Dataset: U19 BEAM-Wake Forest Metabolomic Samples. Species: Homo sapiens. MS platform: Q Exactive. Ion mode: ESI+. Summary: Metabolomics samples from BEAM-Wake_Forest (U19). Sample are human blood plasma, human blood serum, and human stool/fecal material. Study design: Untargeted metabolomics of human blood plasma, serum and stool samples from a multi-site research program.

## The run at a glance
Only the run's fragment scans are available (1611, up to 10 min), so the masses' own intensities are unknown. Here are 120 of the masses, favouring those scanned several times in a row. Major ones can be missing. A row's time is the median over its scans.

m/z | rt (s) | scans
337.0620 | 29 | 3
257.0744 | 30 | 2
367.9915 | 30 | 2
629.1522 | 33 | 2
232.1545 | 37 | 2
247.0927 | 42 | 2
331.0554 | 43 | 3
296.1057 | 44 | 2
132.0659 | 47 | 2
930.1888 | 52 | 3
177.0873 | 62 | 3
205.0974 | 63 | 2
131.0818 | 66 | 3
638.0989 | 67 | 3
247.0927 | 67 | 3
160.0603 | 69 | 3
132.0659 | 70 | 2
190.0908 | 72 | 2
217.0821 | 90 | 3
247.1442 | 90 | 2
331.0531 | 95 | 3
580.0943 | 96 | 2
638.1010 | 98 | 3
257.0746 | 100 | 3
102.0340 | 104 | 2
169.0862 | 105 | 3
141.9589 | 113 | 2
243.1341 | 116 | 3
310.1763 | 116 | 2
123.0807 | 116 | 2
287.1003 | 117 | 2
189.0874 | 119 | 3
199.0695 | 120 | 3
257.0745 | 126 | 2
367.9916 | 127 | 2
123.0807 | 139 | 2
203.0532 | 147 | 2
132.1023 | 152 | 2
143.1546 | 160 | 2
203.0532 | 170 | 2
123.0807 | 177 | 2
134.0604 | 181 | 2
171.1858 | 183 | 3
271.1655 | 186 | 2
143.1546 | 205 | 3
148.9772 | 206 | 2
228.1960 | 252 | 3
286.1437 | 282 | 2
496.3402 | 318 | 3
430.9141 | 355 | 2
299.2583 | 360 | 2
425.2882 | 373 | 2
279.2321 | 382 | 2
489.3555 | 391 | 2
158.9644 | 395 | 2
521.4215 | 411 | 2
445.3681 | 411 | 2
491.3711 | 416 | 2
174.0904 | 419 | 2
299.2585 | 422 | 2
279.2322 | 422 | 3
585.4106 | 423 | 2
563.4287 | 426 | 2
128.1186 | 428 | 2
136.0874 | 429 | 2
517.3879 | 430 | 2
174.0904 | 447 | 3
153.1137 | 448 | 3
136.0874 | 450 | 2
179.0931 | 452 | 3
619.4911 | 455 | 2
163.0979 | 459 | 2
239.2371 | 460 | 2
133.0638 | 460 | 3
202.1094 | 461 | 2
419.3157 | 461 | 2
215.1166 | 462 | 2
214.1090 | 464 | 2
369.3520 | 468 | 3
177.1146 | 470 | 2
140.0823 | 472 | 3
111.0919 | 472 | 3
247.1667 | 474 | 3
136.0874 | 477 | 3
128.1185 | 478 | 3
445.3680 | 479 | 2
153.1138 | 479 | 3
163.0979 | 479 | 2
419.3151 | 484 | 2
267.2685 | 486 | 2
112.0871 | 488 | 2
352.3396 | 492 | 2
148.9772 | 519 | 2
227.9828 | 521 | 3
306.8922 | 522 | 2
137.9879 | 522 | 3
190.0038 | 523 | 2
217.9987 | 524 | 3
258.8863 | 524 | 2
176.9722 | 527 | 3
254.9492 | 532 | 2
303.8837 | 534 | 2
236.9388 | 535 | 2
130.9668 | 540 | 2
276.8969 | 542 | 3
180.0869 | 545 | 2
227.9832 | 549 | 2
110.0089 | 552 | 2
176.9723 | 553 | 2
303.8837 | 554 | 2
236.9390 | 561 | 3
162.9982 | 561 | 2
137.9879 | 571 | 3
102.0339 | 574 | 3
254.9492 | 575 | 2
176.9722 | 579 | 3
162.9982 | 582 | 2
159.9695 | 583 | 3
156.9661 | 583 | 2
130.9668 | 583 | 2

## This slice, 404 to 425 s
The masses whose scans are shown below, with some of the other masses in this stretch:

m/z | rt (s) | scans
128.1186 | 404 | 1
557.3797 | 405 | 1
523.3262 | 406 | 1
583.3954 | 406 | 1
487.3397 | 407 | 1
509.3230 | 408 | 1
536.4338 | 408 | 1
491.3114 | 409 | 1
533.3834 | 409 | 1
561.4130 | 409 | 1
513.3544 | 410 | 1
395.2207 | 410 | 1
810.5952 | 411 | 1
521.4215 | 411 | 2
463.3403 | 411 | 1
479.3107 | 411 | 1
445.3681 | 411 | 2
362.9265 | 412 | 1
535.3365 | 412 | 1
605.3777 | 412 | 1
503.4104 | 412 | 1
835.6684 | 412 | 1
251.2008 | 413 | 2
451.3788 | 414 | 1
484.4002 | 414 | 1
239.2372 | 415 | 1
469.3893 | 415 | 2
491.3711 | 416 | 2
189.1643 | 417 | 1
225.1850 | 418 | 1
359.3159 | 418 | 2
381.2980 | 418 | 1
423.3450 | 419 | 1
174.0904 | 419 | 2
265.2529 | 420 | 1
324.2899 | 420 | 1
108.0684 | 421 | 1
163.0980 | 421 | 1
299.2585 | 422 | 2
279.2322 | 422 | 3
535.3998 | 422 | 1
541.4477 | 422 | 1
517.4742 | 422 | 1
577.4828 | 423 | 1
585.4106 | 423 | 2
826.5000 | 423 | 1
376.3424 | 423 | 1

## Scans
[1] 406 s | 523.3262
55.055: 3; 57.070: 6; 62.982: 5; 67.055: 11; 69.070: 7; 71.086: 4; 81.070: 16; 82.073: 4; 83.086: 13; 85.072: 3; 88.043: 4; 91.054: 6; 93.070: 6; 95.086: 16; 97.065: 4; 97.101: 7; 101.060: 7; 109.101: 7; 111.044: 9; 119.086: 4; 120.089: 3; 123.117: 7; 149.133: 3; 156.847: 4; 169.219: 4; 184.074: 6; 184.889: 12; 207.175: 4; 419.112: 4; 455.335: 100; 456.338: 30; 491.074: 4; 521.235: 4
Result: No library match. No formula scored well. Low-mass fragments fit 123.117 C9H15+, 111.044 C6H7O2+, 109.101 C8H13+, 101.060 C5H9O2+, 97.101 C7H13+, 95.086 C7H11+, 93.070 C7H9+, 91.054 C7H7+, 83.086 C6H11+, 81.070 C6H9+, 69.070 C5H9+, 67.055 C5H7+, 57.070 C4H9+.

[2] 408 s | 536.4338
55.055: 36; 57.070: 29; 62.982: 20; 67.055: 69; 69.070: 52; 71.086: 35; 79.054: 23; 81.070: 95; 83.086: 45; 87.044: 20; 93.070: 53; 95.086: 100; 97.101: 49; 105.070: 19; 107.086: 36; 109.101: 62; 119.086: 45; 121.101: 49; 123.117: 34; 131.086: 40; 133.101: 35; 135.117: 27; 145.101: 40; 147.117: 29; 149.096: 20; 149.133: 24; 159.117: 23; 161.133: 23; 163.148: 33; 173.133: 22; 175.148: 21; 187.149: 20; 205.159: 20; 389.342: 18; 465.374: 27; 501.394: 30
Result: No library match. No formula scored well. Low-mass fragments fit 173.133 C13H17+, 163.148 C12H19+, 161.133 C12H17+, 159.117 C12H15+, 149.133 C11H17+, 149.096 C10H13O+, 147.117 C11H15+, 145.101 C11H13+, 135.117 C10H15+, 133.101 C10H13+, 131.086 C10H11+, 123.117 C9H15+, 121.101 C9H13+, 119.086 C9H11+, 109.101 C8H13+, 107.086 C8H11+, 105.070 C8H9+, 97.101 C7H13+, 95.086 C7H11+, 93.070 C7H9+, 87.044 C4H7O2+, 83.086 C6H11+, 81.070 C6H9+, 79.054 C6H7+, 71.086 C5H11+, 69.070 C5H9+, 67.055 C5H7+, 57.070 C4H9+, 55.055 C4H7+.

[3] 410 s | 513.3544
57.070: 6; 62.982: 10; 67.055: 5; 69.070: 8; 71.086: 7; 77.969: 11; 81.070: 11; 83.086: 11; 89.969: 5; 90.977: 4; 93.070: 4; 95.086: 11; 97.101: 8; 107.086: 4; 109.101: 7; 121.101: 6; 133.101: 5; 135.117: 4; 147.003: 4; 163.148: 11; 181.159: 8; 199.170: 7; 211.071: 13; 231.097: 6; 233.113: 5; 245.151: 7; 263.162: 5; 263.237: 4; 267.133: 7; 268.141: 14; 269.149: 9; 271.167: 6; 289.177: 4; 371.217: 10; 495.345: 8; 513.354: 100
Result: Best ion formula, uncertain: C27H49N2O7+. This scan alone may not settle the call.
Assigned peaks: 57.070 C4H9+ | 67.055 C5H7+ | 69.070 C5H9+ | 71.086 C5H11+ | 81.070 C6H9+ | 83.086 C6H11+ | 93.070 C7H9+ | 95.086 C7H11+ | 97.101 C7H13+ | 107.086 C8H11+ | 109.101 C8H13+ | 121.101 C9H13+ | 133.101 C10H13+ | 135.117 C10H15+ | 147.003 C3H3N2O5+ | 163.148 C12H19+ | 181.159 C12H21O+ | 199.170 C12H23O2+ | 211.071 C9H11N2O4+ | 231.097 C9H15N2O5+ | 233.113 C9H17N2O5+ | 263.237 C18H31O+ | 269.149 C13H21N2O4+ | 271.167 C13H23N2O4+ | 289.177 C13H25N2O5+ | 495.345 C27H47N2O6+ (H2O lost) | 513.354 C27H49N2O7+ (precursor)

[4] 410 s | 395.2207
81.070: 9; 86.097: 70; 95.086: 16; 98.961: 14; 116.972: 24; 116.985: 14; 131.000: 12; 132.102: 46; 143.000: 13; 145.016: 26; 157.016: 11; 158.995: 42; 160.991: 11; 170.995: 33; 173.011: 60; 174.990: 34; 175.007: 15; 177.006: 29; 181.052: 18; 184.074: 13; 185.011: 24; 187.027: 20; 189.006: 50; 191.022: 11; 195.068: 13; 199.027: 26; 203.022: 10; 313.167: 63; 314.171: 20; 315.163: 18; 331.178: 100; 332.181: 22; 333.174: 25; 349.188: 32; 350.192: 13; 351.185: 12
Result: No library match. No formula scored well. Low-mass fragments fit 132.102 C6H14NO2+, 95.086 C7H11+, 86.097 C5H12N+, 81.070 C6H9+.

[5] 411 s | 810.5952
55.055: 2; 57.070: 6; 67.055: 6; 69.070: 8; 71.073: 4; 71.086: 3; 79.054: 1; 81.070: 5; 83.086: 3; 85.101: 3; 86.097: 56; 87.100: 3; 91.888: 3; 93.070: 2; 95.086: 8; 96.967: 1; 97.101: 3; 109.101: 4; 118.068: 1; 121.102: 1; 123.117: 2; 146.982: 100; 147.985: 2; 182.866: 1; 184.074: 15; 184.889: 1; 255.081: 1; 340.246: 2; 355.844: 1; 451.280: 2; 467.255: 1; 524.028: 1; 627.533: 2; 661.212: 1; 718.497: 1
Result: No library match. No formula scored well. Low-mass fragments fit 95.086 C7H11+, 86.097 C5H12N+, 81.070 C6H9+, 69.070 C5H9+, 67.055 C5H7+, 57.070 C4H9+.

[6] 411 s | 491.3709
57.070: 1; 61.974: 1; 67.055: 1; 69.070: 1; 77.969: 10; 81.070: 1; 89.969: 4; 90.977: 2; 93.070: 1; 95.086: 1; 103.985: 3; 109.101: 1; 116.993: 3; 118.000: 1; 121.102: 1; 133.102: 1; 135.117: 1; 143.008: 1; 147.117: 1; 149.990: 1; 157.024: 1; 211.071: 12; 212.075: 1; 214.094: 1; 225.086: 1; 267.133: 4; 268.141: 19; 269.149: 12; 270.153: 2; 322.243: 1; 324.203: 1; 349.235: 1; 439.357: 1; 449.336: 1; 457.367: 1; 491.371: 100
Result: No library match. No formula scored well. Low-mass fragments fit 95.086 C7H11+, 81.070 C6H9+.

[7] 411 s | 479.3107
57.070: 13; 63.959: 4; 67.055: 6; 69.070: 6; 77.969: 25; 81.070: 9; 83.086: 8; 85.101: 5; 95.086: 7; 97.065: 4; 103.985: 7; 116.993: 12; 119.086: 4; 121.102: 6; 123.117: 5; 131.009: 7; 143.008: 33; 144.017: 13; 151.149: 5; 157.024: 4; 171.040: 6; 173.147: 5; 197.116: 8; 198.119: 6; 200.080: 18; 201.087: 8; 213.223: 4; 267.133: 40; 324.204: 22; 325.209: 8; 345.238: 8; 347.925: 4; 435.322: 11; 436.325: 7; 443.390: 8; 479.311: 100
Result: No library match. No formula scored well. Mass differences fit CO2 to 435.322. Low-mass fragments fit 123.117 C9H15+, 121.102 C9H13+, 119.086 C9H11+, 97.065 C6H9O+, 95.086 C7H11+, 85.101 C6H13+, 83.086 C6H11+, 81.070 C6H9+, 69.070 C5H9+, 67.055 C5H7+, 57.070 C4H9+.

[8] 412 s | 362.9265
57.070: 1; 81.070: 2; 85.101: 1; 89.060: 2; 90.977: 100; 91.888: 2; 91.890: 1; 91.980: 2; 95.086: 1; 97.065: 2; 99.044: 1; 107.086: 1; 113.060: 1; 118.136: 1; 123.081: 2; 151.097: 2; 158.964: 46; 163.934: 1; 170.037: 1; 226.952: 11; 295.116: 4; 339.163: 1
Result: Reads as salt cluster ion.

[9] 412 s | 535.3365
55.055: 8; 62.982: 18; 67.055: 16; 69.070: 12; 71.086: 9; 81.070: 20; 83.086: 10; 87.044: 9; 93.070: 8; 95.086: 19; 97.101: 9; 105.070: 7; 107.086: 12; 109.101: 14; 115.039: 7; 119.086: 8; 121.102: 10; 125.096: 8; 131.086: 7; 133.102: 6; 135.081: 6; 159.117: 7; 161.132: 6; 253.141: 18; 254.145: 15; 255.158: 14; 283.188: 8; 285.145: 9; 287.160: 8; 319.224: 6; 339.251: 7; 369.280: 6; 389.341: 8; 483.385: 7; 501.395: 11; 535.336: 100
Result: Best ion formula, uncertain: C27H48N2NaO7+. Another ion of the same compound would help confirm this.
Assigned peaks: 55.055 C4H7+ | 67.055 C5H7+ | 69.070 C5H9+ | 71.086 C5H11+ | 81.070 C6H9+ | 83.086 C6H11+ | 87.044 C4H7O2+ | 93.070 C7H9+ | 95.086 C7H11+ | 97.101 C7H13+ | 105.070 C8H9+ | 107.086 C8H11+ | 109.101 C8H13+ | 115.039 C5H7O3+ | 119.086 C9H11+ | 121.102 C9H13+ | 125.096 C8H13O+ | 131.086 C10H11+ | 133.102 C10H13+ | 135.081 C9H11O+ | 159.117 C12H15+ | 161.132 C12H17+ | 253.141 C12H22NaO4+ | 255.158 C12H24NaO4+ | 283.188 C14H28NaO4+ | 285.145 C13H21N2O5+ | 319.224 C15H31N2O5+ | 339.251 C18H36NaO4+ (C9H12N2O3 lost) | 369.280 C25H37O2+ | 389.341 C26H45O2+ (CH3N2NaO5 lost) | 535.336 C27H48N2NaO7+ (precursor)

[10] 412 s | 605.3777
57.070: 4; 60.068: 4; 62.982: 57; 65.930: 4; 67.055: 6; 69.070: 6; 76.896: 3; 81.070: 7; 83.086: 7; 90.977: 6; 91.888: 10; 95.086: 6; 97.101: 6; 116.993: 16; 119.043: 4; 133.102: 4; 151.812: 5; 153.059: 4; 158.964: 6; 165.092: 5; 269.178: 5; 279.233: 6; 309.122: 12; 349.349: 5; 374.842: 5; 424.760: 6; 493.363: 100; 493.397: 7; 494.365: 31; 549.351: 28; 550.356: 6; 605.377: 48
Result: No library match. No formula scored well. Low-mass fragments fit 165.092 C10H13O2+, 97.101 C7H13+, 95.086 C7H11+, 83.086 C6H11+, 81.070 C6H9+, 69.070 C5H9+, 67.055 C5H7+.

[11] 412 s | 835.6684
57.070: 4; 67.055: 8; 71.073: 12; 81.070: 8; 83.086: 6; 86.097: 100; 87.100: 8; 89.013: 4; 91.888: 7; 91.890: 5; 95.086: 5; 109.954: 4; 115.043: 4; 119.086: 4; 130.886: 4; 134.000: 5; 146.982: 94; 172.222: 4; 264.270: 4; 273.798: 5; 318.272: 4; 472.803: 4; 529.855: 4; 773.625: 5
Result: Best ion formula, uncertain: C47H93N2NaO6P+.
Assigned peaks: 67.055 C5H7+ | 81.070 C6H9+ | 83.086 C6H11+ | 86.097 C5H12N+ | 95.086 C7H11+ | 119.086 C9H11+ | 134.000 C3H5NO3P+ | 146.982 C2H5NaO4P+ | 264.270 C18H34N+

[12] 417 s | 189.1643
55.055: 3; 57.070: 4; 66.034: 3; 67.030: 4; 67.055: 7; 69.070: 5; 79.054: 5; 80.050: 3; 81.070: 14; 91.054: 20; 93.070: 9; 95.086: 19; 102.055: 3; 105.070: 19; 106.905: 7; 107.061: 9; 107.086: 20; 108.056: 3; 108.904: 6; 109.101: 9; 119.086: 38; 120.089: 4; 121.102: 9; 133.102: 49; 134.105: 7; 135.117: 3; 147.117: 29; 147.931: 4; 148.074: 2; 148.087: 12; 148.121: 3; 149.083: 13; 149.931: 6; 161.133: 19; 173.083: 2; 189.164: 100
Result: Best ion formula, uncertain: C14H21+.
Assigned peaks: 55.055 C4H7+ (C10H14 lost) | 57.070 C4H9+ (C10H12 lost) | 67.055 C5H7+ (C9H14 lost) | 69.070 C5H9+ (C9H12 lost) | 79.054 C6H7+ (C8H14 lost) | 81.070 C6H9+ (C8H12 lost) | 91.054 C7H7+ (C7H14 lost) | 93.070 C7H9+ (C7H12 lost) | 95.086 C7H11+ (C7H10 lost) | 105.070 C8H9+ (C6H12 lost) | 107.086 C8H11+ (C6H10 lost) | 109.101 C8H13+ (C6H8 lost) | 119.086 C9H11+ (C5H10 lost) | 121.102 C9H13+ (C5H8 lost) | 133.102 C10H13+ (C4H8 lost) | 135.117 C10H15+ (C4H6 lost) | 147.117 C11H15+ (C3H6 lost) | 161.133 C12H17+ (C2H4 lost) | 189.164 C14H21+ (precursor)

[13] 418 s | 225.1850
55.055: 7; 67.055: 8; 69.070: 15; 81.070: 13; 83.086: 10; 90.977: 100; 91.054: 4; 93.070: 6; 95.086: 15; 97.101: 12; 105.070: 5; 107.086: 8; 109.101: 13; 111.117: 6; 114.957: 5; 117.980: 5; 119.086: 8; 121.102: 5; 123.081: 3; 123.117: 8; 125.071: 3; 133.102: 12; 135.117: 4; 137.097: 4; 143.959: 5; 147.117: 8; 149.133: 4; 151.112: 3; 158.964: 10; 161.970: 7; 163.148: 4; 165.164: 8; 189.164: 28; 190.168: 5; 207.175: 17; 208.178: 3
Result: The ion is C14H25O2+.
Assigned peaks: 55.055 C4H7+ (C10H18O2 lost) | 67.055 C5H7+ (C9H18O2 lost) | 69.070 C5H9+ (C9H16O2 lost) | 81.070 C6H9+ (C8H16O2 lost) | 83.086 C6H11+ (C8H14O2 lost) | 93.070 C7H9+ (C7H16O2 lost) | 95.086 C7H11+ (C7H14O2 lost) | 97.101 C7H13+ (C7H12O2 lost) | 105.070 C8H9+ | 107.086 C8H11+ (C6H14O2 lost) | 109.101 C8H13+ (C6H12O2 lost) | 111.117 C8H15+ (C6H10O2 lost) | 119.086 C9H11+ | 121.102 C9H13+ (C5H12O2 lost) | 123.117 C9H15+ (C5H10O2 lost) | 137.097 C9H13O+ (C5H12O lost) | 147.117 C11H15+ | 149.133 C11H17+ (C3H8O2 lost) | 163.148 C12H19+ (C2H6O2 lost) | 165.164 C12H21+ (C2H4O2 lost) | 189.164 C14H21+ (2 H2O lost) | 207.175 C14H23O+ (H2O lost)

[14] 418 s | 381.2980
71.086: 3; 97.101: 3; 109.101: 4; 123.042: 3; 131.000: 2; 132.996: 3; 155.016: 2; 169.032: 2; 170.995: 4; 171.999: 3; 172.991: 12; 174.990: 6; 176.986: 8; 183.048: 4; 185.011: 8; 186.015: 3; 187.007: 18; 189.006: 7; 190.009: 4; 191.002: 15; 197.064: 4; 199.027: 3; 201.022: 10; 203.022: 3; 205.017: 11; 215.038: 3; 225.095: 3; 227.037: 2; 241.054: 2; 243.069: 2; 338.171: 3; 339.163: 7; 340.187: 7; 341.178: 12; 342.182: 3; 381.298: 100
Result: The ion is C21H42NaO4+. Another ion of the same compound would help confirm this.

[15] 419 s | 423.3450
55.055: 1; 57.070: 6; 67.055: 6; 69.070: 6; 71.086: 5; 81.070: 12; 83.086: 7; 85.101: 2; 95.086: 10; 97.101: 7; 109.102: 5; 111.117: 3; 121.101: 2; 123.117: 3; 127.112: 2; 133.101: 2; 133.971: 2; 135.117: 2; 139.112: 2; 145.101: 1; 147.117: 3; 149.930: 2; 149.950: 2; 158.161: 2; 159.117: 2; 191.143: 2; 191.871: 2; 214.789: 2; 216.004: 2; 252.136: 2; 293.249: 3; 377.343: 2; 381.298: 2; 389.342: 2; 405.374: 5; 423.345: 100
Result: Best ion formula, uncertain: C24H48NaO4+.
Assigned peaks: 55.055 C4H7+ | 57.070 C4H9+ | 67.055 C5H7+ | 69.070 C5H9+ | 71.086 C5H11+ | 81.070 C6H9+ | 83.086 C6H11+ | 85.101 C6H13+ | 95.086 C7H11+ | 97.101 C7H13+ | 109.102 C8H13+ | 111.117 C8H15+ | 121.101 C9H13+ | 123.117 C9H15+ | 127.112 C8H15O+ | 133.101 C10H13+ | 135.117 C10H15+ | 139.112 C9H15O+ | 145.101 C11H13+ | 147.117 C11H15+ | 159.117 C12H15+ | 191.143 C13H19O+ | 381.298 C21H42NaO4+ (C3H6 lost) | 423.345 C24H48NaO4+ (precursor)

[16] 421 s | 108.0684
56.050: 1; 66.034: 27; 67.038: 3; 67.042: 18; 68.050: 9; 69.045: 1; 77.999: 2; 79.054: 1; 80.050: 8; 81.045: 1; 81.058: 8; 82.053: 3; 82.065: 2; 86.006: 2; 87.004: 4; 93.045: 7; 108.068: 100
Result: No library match. No formula scored well. Mass differences fit HCN to 81.058. Low-mass fragments fit 93.045 C5H5N2+, 80.050 C5H6N+, 68.050 C4H6N+, 66.034 C4H4N+.

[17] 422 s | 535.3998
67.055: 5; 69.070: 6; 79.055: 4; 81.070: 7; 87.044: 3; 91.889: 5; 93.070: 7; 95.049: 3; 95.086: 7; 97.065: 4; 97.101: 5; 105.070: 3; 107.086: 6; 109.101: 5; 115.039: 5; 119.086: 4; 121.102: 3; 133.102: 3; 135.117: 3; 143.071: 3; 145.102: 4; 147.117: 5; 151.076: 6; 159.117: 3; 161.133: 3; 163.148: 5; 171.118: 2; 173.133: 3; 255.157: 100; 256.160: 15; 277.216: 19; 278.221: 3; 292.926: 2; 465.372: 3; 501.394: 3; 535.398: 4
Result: Best ion formula, uncertain: C32H55O6+. Another ion of the same compound would help confirm this.

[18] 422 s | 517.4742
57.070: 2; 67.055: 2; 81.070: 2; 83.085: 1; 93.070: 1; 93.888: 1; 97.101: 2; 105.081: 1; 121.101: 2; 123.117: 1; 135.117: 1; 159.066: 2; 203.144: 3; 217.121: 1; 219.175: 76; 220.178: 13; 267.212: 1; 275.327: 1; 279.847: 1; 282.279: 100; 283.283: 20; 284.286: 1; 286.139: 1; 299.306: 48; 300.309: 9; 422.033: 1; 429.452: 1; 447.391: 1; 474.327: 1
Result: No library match. Formula candidates: C33H61N2O2+, score 0.26.

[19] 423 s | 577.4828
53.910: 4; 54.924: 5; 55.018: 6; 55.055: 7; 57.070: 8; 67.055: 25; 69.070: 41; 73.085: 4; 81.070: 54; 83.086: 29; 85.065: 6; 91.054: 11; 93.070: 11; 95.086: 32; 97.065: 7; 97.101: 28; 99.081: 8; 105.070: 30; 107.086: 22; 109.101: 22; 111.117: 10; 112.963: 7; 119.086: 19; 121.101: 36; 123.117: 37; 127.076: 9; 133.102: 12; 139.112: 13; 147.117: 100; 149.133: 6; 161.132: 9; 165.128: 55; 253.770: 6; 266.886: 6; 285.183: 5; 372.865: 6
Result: Best ion formula, uncertain: C36H65O5+. The call may need more than this one scan.
Assigned peaks: 55.018 C3H3O+ | 55.055 C4H7+ | 57.070 C4H9+ | 67.055 C5H7+ | 69.070 C5H9+ | 81.070 C6H9+ | 83.086 C6H11+ | 85.065 C5H9O+ | 91.054 C7H7+ | 93.070 C7H9+ | 95.086 C7H11+ | 97.065 C6H9O+ | 97.101 C7H13+ | 99.081 C6H11O+ | 105.070 C8H9+ | 107.086 C8H11+ | 109.101 C8H13+ | 111.117 C8H15+ | 119.086 C9H11+ | 121.101 C9H13+ | 123.117 C9H15+ | 127.076 C7H11O2+ | 133.102 C10H13+ | 139.112 C9H15O+ | 147.117 C11H15+ | 149.133 C11H17+ | 161.132 C12H17+ | 165.128 C11H17O+

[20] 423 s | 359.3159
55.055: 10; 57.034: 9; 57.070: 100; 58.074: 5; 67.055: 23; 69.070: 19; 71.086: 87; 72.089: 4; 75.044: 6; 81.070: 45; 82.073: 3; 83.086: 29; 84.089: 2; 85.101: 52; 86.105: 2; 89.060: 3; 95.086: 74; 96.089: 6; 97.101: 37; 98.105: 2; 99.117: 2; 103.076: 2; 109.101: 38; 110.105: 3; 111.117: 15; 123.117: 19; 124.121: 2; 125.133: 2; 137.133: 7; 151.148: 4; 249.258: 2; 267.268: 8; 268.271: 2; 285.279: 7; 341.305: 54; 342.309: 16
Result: MG 18:0, C21H42O4, [M+H]+ (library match). Belongs to monoacylglycerol.
Assigned peaks: 55.055 C4H7+ | 57.034 C3H5O+ | 57.070 C4H9+ | 67.055 C5H7+ | 69.070 C5H9+ | 71.086 C5H11+ | 75.044 C3H7O2+ | 81.070 C6H9+ | 83.086 C6H11+ | 85.101 C6H13+ | 95.086 C7H11+ | 97.101 C7H13+ | 99.117 C7H15+ | 103.076 C5H11O2+ | 109.101 C8H13+ | 111.117 C8H15+ | 123.117 C9H15+ | 125.133 C9H17+ | 137.133 C10H17+ | 151.148 C11H19+ | 249.258 C18H33+ | 267.268 C18H35O+ (C3H8O3 lost) | 285.279 C18H37O2+ (C3H6O2 lost) | 341.305 C21H41O3+ (H2O lost)

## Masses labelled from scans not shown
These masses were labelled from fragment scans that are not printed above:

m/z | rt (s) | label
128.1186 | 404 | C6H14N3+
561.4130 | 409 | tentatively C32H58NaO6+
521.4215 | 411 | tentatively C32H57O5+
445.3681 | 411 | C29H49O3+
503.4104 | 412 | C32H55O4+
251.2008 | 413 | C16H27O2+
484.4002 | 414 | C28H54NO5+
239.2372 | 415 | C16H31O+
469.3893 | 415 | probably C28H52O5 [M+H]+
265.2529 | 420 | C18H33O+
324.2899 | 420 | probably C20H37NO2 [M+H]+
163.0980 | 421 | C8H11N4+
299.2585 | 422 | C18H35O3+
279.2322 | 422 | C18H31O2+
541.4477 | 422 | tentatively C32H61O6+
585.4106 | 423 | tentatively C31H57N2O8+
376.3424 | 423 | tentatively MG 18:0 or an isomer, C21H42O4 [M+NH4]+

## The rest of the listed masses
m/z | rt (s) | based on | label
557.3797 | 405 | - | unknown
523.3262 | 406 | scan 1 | unknown
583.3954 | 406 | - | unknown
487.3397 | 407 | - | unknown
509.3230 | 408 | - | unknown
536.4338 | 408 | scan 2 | unknown
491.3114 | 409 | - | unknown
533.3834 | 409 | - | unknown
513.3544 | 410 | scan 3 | tentatively C27H49N2O7+
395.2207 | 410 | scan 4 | unknown
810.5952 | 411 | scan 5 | unknown
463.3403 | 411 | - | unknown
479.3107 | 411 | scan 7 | unknown
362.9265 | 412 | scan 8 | probably a salt cluster ion
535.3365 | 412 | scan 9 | tentatively C27H48N2NaO7+
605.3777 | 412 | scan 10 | unknown
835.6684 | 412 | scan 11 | tentatively C47H93N2NaO6P+
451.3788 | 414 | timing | probably [M+H-H2O]+ of the molecule that gives 469.3893 (C28H52O5)
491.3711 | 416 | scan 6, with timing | probably [M+Na]+ of the molecule that gives 469.3893 (C28H52O5)
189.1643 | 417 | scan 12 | tentatively C14H21+
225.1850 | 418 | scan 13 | C14H25O2+
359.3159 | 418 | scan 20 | putatively MG 18:0, C21H42O4 [M+H]+
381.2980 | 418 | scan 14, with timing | probably [M+Na]+ of the molecule that gives 359.3159 (putatively MG 18:0)
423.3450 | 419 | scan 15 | tentatively C24H48NaO4+
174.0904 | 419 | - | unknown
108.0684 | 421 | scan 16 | unknown
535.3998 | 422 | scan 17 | tentatively C32H55O6+
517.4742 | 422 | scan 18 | unknown
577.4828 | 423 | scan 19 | tentatively C36H65O5+
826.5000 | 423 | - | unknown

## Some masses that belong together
- At 415 s, 3 masses probably come from one molecule, C28H52O5: 469.3893 [M+H]+, 491.3711 [M+Na]+ and 451.3788 [M+H-H2O]+.
- At 418 s, 2 masses probably come from one molecule, putatively MG 18:0 (C21H42O4): 359.3159 [M+H]+ and 381.2980 [M+Na]+.